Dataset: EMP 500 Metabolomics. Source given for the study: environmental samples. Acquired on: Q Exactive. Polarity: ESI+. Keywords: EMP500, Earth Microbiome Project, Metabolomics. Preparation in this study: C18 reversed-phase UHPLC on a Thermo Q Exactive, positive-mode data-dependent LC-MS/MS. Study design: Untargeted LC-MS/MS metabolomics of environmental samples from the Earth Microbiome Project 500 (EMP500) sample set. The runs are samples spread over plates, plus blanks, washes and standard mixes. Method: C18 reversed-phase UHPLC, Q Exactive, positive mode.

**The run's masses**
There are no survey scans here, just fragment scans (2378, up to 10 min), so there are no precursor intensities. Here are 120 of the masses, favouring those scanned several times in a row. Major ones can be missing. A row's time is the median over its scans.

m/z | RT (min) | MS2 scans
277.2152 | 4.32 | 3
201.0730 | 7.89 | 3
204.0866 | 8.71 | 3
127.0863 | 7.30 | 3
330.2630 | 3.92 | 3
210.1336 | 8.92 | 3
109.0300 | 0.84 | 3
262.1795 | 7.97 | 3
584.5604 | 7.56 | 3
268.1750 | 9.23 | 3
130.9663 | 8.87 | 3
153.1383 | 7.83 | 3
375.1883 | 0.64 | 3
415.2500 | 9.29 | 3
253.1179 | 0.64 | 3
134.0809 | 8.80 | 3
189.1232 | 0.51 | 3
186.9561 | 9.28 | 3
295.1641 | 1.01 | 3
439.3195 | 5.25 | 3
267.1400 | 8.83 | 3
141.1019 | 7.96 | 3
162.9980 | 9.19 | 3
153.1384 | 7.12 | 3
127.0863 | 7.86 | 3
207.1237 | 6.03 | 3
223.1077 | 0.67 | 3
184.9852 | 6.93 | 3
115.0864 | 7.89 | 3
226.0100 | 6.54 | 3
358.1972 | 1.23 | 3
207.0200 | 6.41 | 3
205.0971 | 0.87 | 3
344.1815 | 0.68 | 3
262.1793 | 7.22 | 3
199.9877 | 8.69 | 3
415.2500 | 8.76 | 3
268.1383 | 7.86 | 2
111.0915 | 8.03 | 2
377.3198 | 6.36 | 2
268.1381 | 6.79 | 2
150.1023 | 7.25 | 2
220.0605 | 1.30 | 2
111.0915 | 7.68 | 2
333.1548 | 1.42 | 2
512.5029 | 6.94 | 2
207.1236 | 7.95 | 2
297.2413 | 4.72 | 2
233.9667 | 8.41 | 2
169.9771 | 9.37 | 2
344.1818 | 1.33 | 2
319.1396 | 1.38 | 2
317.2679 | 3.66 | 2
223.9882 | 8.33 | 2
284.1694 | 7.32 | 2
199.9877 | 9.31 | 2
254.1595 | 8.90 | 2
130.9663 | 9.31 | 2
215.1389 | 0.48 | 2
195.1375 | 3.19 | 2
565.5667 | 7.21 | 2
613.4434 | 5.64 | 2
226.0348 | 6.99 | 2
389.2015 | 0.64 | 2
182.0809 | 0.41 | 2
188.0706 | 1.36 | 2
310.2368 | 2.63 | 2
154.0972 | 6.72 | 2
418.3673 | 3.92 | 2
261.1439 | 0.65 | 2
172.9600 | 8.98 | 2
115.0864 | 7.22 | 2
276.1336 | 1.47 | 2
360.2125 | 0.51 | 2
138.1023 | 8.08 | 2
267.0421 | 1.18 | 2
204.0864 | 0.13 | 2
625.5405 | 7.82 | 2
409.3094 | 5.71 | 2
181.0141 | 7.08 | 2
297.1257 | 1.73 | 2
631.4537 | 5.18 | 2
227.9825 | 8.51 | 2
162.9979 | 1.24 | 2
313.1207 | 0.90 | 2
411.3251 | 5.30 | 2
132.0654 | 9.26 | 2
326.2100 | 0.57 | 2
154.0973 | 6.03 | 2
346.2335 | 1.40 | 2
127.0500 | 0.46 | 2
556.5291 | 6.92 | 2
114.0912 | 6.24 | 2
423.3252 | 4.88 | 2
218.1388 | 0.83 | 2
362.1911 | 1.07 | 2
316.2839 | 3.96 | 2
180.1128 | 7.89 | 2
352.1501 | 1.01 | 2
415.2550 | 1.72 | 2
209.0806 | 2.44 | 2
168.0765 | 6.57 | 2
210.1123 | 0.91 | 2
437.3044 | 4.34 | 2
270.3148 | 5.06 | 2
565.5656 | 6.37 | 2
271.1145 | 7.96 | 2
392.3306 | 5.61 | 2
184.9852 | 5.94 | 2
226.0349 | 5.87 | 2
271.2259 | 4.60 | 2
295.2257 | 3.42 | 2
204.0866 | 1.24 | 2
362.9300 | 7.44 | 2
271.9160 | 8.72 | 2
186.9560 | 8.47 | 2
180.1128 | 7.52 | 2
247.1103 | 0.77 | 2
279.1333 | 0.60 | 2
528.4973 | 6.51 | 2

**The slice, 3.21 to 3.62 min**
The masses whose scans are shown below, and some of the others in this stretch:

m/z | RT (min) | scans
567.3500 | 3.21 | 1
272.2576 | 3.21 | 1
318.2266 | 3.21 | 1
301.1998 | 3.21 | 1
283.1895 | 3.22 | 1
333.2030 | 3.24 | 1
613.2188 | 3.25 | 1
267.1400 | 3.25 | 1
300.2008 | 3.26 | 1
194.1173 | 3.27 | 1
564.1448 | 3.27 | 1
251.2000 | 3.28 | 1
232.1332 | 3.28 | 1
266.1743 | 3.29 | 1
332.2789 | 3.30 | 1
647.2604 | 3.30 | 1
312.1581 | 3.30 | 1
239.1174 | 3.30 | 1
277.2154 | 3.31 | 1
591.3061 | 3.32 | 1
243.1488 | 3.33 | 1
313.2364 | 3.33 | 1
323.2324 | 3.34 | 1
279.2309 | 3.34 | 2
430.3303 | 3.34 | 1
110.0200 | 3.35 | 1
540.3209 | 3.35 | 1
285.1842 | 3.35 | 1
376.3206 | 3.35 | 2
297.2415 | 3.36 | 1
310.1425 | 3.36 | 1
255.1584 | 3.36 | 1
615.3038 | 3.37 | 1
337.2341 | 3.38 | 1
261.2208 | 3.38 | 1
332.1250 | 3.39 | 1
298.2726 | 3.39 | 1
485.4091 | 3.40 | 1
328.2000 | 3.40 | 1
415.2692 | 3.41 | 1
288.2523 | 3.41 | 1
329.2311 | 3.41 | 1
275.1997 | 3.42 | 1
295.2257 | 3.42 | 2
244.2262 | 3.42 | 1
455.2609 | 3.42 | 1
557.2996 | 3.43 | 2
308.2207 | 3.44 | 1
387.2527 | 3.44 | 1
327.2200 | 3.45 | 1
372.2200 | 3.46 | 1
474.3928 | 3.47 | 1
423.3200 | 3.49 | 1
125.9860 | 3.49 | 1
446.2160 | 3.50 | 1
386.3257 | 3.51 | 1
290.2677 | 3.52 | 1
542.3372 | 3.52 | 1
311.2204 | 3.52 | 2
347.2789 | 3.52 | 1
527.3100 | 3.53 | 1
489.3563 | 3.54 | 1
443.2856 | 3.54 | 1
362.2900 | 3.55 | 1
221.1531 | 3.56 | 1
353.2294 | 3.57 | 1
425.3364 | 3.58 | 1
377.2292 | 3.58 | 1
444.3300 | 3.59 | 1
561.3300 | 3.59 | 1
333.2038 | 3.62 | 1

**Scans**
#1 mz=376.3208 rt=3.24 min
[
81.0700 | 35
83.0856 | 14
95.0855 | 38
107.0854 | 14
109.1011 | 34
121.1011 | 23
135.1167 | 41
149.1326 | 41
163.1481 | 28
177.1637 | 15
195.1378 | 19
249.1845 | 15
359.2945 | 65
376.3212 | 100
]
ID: The ion is C24H42NO2+. Estimated probability 1.00. Class: Steroids and steroid derivatives.

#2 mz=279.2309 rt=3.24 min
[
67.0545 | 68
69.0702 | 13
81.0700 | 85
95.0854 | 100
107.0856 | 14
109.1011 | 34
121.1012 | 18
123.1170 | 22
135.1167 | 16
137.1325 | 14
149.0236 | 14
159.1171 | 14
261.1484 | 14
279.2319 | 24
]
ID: The ion is C18H31O2+. Estimated probability 1.00. Class: Fatty Acyls.

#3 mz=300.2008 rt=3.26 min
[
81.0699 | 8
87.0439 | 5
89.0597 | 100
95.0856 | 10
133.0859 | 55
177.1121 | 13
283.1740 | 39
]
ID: C12H26O7, seen as [M+NH4]+; assigned to Hexaethylene glycol, OCCOCCOCCOCCOCCOCCO. Estimated probability 0.91. Class: Organooxygen compounds.
Ranked candidates for C12H26O7 [M+NH4]+:
  Hexaethylene glycol, OCCOCCOCCOCCOCCOCCO (0.91)
  other (0.09)

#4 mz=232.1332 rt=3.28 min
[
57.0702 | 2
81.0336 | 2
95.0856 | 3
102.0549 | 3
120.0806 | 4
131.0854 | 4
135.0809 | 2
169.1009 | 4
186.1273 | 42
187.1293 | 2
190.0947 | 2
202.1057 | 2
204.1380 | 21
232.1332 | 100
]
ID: The ion is C14H18NO2+. Estimated probability 0.97.

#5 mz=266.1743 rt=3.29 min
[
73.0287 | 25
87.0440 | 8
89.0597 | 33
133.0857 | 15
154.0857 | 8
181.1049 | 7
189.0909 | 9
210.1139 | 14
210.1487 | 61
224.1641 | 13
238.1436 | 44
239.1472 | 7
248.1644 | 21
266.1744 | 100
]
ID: The ion is C15H24NO3+. Estimated probability 1.00.

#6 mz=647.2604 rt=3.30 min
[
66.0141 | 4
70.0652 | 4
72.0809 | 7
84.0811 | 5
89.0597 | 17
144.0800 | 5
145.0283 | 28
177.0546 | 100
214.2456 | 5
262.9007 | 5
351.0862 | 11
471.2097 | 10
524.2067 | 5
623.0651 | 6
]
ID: By mass alone: 144.0800 C10H10N+, 89.0597 C4H9O2+, 72.0809 C4H10N+.

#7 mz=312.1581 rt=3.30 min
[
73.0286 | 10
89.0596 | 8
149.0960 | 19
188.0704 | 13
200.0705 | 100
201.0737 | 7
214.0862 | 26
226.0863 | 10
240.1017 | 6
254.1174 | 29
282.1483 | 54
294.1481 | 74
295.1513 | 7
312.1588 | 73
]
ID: The ion is C19H22NO3+. Estimated probability 1.00. Class: Pyridines and derivatives.
Ranked candidates for C19H21NO3 [M+H]+:
  CC=C(C)C1Oc2c(-c3ccccc3)cnc(O)c2C1(C)CO (0.18)
  CJ-16, CC=C(C)C1Oc2[nH]cc(-c3ccccc3)c(=O)c2C1(C)CO (0.04)
  other (0.78)

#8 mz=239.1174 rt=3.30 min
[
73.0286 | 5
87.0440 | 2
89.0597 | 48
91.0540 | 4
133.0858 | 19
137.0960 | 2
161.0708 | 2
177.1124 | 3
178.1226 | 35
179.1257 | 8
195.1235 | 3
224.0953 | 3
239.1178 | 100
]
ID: By mass alone: 91.0540 C7H7+, 89.0597 C4H9O2+, 73.0286 C3H5O2+.

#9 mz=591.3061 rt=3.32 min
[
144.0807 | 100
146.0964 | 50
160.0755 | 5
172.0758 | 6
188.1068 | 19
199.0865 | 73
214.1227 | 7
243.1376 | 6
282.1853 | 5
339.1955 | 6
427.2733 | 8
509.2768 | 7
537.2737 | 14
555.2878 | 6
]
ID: Mass differences fit 3 H2O to 537.2737. Tentative composition C34H43N2O7+. Estimated probability 0.55.

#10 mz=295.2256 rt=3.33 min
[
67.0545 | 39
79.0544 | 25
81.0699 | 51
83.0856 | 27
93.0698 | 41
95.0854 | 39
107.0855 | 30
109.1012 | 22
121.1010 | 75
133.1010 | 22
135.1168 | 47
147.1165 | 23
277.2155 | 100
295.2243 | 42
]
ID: The ion is C18H31O3+. Estimated probability 1.00.

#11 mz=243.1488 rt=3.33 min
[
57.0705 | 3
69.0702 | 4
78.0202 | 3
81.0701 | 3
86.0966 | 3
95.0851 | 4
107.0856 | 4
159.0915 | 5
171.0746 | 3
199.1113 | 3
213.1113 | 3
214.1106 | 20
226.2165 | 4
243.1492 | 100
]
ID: Likely formula C15H18N2O ([M+H]+, ion C15H19N2O+). Estimated probability 0.81.

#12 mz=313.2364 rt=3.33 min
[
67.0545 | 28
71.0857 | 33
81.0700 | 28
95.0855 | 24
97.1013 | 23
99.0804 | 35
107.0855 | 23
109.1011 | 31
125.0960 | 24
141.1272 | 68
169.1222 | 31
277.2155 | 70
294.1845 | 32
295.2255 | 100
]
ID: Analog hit: 8-hydroxy-8-(3-octyloxiran-2-yl)octanoic acid | CCCCCCCCC1OC1C(O)CCCCCCC(=O)O | [M+H-H2O]+ | delta +15.9949 | +O. Ion formula C18H33O4+. Treat the relationship as a lead only.

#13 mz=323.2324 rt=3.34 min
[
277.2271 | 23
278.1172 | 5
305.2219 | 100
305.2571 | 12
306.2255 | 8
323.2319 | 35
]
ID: Formula only (level 4): C18H30N2O3, [M+H]+.

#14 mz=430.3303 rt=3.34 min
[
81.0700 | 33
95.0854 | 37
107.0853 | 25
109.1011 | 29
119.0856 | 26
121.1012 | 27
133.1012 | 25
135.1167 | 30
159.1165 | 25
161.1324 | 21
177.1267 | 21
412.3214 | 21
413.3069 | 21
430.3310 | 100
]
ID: The ion is C27H44NO3+. Estimated probability 0.99.

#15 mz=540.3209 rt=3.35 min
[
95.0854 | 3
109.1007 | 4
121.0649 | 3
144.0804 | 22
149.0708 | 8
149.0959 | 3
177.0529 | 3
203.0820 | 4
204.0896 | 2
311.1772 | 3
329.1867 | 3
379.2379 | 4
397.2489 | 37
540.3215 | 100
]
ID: By mass alone: 144.0804 C10H10N+, 121.0649 C8H9O+, 109.1007 C8H13+, 95.0854 C7H11+. Ranked ion formulas (unconfirmed): C34H42N3O3+, score 0.15.

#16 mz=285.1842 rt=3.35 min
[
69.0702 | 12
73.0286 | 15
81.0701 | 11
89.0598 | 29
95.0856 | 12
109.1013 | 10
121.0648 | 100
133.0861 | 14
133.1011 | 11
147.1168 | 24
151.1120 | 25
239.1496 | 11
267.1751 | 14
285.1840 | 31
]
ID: Mass differences fit H2O to 267.1751. The ion is C19H25O2+. A better scan would help confirm this. Estimated probability 0.92.

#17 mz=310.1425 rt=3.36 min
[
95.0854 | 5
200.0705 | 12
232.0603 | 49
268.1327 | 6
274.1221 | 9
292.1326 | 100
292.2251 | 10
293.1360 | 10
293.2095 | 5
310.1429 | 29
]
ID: Likely formula C19H19NO3 ([M+H]+, ion C19H20NO3+). Estimated probability 0.94. Class: Pyridines and derivatives.

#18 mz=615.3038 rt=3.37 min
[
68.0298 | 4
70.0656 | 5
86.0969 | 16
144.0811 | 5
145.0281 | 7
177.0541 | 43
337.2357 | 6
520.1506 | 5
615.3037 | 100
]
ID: Tentative composition C27H52NO10S2+. The selected precursor is its M+1 isotope peak. Estimated probability 0.55.

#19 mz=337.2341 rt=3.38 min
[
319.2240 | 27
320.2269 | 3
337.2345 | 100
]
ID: Likely formula C18H34O4 ([M+Na]+, ion C18H34NaO4+). Estimated probability 0.97.

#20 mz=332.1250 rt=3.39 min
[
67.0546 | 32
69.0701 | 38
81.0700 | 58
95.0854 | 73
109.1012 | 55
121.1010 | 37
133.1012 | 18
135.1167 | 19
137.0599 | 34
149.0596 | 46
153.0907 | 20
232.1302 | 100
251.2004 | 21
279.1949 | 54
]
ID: Comes out with scan 17, and together they fit one molecule, C19H19NO3, as [M+H]+ there and [M+Na]+ here. So this ion is probably C19H19NNaO3+.

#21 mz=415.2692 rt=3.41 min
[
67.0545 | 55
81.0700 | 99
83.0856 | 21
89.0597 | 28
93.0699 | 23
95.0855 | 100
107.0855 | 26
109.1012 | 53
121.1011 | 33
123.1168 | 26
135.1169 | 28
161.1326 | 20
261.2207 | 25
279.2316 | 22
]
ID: Likely formula C22H38O7 ([M+H]+, ion C22H39O7+). Estimated probability 0.76.

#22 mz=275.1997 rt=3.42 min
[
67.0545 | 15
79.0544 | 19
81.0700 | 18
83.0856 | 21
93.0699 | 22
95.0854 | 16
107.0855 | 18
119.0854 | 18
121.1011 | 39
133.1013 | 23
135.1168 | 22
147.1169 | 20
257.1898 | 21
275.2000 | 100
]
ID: The ion is C18H27O2+. Estimated probability 1.00. Class: Fatty Acyls.

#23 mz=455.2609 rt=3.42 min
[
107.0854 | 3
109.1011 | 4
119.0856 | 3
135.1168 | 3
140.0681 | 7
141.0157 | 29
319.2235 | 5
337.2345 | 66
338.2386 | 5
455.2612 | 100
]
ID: Tentative composition C22H40NaO8+. Another ion of the same compound would help confirm this. Estimated probability 0.67.

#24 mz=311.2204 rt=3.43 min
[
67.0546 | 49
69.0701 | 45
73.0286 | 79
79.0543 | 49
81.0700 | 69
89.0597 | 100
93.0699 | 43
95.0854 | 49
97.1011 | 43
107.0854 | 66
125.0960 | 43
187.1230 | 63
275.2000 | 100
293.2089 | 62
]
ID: The ion is C18H31O4+. Estimated probability 0.99.

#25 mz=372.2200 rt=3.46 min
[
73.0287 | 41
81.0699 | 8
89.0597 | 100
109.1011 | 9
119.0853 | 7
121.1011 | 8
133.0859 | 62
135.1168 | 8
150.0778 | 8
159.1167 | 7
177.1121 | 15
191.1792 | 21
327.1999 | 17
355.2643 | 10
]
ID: Mass differences fit CH3NO to 327.1999. Likely formula C15H30O9 ([M+NH4]+, ion C15H34NO9+). A better scan would help confirm this. Estimated probability 0.73.
Ranked candidates for C15H30O9 [M+NH4]+:
  O=COCCOCCOCCOCCOCCOCCOCCO (in silico) (0.16)
  O=C(O)CCOCCOCCOCCOCCOCCOCCO (0.04)
  other (0.80)

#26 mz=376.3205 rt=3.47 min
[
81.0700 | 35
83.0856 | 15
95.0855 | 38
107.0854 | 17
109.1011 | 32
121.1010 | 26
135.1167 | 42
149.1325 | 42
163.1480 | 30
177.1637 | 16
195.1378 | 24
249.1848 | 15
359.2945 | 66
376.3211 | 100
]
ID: The ion is C24H42NO2+. Estimated probability 1.00. Class: Steroids and steroid derivatives.

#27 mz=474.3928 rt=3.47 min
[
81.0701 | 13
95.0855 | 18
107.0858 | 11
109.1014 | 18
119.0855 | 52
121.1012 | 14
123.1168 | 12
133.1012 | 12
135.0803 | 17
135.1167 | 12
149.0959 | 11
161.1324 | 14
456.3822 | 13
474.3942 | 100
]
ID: The ion is C30H52NO3+. Estimated probability 1.00.

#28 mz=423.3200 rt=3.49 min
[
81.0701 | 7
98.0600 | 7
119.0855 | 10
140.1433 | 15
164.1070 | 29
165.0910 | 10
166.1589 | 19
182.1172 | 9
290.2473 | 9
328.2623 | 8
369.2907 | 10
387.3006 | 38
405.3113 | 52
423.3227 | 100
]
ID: The ion is C24H43N2O4+. Estimated probability 0.99.

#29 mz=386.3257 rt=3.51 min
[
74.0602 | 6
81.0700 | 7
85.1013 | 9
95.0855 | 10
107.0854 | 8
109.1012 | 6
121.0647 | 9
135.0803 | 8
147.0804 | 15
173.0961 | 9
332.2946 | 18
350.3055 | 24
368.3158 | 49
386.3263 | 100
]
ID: Tentative composition C22H44NO4+. Estimated probability 0.85.

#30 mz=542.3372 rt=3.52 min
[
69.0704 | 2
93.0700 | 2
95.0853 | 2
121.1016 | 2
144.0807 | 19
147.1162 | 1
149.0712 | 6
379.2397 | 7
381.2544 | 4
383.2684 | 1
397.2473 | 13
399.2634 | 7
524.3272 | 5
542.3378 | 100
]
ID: Mass differences fit H2O to 524.3272. Tentative composition C34H44N3O3+. Estimated probability 0.53.

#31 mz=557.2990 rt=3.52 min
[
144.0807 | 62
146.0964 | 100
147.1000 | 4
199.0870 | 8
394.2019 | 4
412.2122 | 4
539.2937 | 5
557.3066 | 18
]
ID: Likely formula C34H40N2O5 ([M+H]+, ion C34H41N2O5+). Estimated probability 0.83.
Ranked candidates for C34H40N2O5 [M+H]+:
  Chaetoglobosin K, CCC1C2C(C(C)c3c[nH]c4ccccc34)N=C(O)C23C(=O)C=CC(=O)C(O)C(C)=CC(C)CC=CC3C2OC12C (0.38)
  CCC1C2C(C(C)c3c[nH]c4ccccc34)NC(=O)C23C(=O)CC2C(=O)C(O)=C(C)C2C(C)CC=CC3C2OC12C (0.13)
  CCC1C(C)=C(O)C2C=CCC(C)C=C(C)C(O)C(=O)C=CC(=O)C23C(=O)NC(C(C)c2c[nH]c4ccccc24)C13 (0.11)
  other (0.38)

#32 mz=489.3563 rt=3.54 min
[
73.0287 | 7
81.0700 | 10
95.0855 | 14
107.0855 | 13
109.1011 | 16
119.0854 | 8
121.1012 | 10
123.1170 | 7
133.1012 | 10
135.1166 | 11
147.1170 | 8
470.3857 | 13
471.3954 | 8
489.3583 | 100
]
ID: The ion is C30H49O5+. Estimated probability 0.99.

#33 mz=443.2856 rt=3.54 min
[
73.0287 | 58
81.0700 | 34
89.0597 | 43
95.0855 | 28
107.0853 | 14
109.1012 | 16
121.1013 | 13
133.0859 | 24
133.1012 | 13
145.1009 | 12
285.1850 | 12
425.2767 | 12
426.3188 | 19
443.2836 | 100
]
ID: Mass differences fit H2O to 425.2767. By mass alone: 109.1012 C8H13+, 95.0855 C7H11+, 89.0597 C4H9O2+, 81.0700 C6H9+, 73.0287 C3H5O2+. Ranked ion formulas (unconfirmed): C20H43O10+, score 0.65; C21H39N4O6+, score 0.25. The first would be C20H42O10 as [M+H]+.

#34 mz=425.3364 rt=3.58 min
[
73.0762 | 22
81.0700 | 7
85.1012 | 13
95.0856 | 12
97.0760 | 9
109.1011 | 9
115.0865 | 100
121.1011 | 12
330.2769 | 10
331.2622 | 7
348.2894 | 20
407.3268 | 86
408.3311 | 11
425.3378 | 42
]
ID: Likely formula C24H44N2O4 ([M+H]+, ion C24H45N2O4+). Estimated probability 0.82.

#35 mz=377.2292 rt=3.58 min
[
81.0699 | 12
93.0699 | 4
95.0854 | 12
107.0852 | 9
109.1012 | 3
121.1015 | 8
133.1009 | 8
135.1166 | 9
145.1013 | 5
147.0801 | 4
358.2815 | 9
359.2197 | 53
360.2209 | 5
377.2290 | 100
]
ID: Likely formula C20H34O5 ([M+Na]+, ion C20H34NaO5+). Estimated probability 0.93.

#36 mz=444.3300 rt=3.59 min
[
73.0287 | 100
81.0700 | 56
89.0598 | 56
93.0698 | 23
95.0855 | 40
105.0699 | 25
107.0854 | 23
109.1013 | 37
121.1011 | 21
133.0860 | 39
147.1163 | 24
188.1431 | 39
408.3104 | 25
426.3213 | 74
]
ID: Tentative composition C24H46NO6+. Estimated probability 0.55.

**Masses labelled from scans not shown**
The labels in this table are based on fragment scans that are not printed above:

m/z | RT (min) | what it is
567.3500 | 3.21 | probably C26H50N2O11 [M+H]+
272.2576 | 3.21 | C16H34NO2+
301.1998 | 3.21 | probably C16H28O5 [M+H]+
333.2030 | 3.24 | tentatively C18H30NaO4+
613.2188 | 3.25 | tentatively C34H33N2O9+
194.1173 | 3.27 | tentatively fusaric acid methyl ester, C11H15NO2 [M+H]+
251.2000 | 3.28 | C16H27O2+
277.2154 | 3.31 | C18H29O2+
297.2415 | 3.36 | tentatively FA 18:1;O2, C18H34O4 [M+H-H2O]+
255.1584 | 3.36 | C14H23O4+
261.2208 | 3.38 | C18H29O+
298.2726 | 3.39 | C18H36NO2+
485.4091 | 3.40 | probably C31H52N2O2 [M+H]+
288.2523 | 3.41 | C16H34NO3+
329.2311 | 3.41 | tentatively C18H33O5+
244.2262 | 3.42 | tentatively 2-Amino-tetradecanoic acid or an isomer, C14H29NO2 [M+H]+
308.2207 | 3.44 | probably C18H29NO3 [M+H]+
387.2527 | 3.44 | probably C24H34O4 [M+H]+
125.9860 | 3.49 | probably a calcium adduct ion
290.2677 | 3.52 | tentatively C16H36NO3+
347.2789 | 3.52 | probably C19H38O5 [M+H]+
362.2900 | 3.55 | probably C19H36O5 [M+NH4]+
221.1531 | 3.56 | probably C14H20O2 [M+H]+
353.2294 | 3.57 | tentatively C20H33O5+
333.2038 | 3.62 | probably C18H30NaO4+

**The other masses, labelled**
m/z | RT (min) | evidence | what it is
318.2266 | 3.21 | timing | probably [M+NH4]+ of the molecule that gives 301.1998 (C16H28O5)
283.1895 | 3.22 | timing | probably [M+H-H2O]+ of the molecule that gives 301.1998 (C16H28O5)
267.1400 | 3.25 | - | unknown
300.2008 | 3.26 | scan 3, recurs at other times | Hexaethylene glycol, C12H26O7 [M+NH4]+, usually a lab contaminant (perhaps background, or a peak's tail)
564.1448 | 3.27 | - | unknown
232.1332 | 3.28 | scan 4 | C14H18NO2+
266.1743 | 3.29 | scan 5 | C15H24NO3+
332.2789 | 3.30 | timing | probably [M+NH4]+ of the molecule that gives 297.2415 (tentatively FA 18:1;O2)
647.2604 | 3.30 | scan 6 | unknown
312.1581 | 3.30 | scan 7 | C19H22NO3+
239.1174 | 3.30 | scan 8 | unknown
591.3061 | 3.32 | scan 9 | tentatively C34H43N2O7+
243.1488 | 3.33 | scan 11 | probably C15H18N2O [M+H]+
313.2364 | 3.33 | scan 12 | C18H33O4+
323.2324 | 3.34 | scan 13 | probably C18H30N2O3 [M+H]+
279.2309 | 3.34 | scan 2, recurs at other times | C18H31O2+ (perhaps background, or a peak's tail)
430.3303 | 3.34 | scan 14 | C27H44NO3+
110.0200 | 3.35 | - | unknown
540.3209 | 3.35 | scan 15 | unknown
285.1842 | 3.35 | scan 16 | probably C19H25O2+
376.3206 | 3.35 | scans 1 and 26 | C24H42NO2+
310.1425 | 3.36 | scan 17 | probably C19H19NO3 [M+H]+
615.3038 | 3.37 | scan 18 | perhaps an isotope peak of C27H52NO10S2+
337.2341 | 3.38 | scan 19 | probably C18H34O4 [M+Na]+
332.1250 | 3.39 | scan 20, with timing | probably [M+Na]+ of the molecule that gives 310.1425 (C19H19NO3)
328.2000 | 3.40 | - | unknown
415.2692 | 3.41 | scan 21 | probably C22H38O7 [M+H]+
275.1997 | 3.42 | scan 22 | C18H27O2+
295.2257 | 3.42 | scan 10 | C18H31O3+
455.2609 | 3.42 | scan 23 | tentatively C22H40NaO8+
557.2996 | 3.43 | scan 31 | probably C34H40N2O5 [M+H]+
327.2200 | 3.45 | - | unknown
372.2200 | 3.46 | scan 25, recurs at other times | probably C15H30O9 [M+NH4]+ (perhaps background, or a peak's tail)
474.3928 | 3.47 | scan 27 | C30H52NO3+
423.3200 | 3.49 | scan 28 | C24H43N2O4+
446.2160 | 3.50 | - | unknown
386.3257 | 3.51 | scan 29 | tentatively C22H44NO4+
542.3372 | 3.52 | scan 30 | tentatively C34H44N3O3+
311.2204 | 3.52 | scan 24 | C18H31O4+
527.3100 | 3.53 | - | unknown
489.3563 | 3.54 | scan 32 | C30H49O5+
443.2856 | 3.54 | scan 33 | unknown
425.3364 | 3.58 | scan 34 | probably C24H44N2O4 [M+H]+
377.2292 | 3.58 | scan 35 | probably C20H34O5 [M+Na]+
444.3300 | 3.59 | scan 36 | tentatively C24H46NO6+
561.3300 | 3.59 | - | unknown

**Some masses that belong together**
- At 3.21 min, 3 masses probably come from one molecule, C16H28O5: 301.1998 [M+H]+, 318.2266 [M+NH4]+ and 283.1895 [M+H-H2O]+.
- At 3.36 min, 2 masses probably come from one molecule, tentatively FA 18:1;O2 (C18H34O4): 297.2415 [M+H-H2O]+ and 332.2789 [M+NH4]+.
- At 3.36 min, 2 masses probably come from one molecule, C19H19NO3: 310.1425 [M+H]+ and 332.1250 [M+Na]+.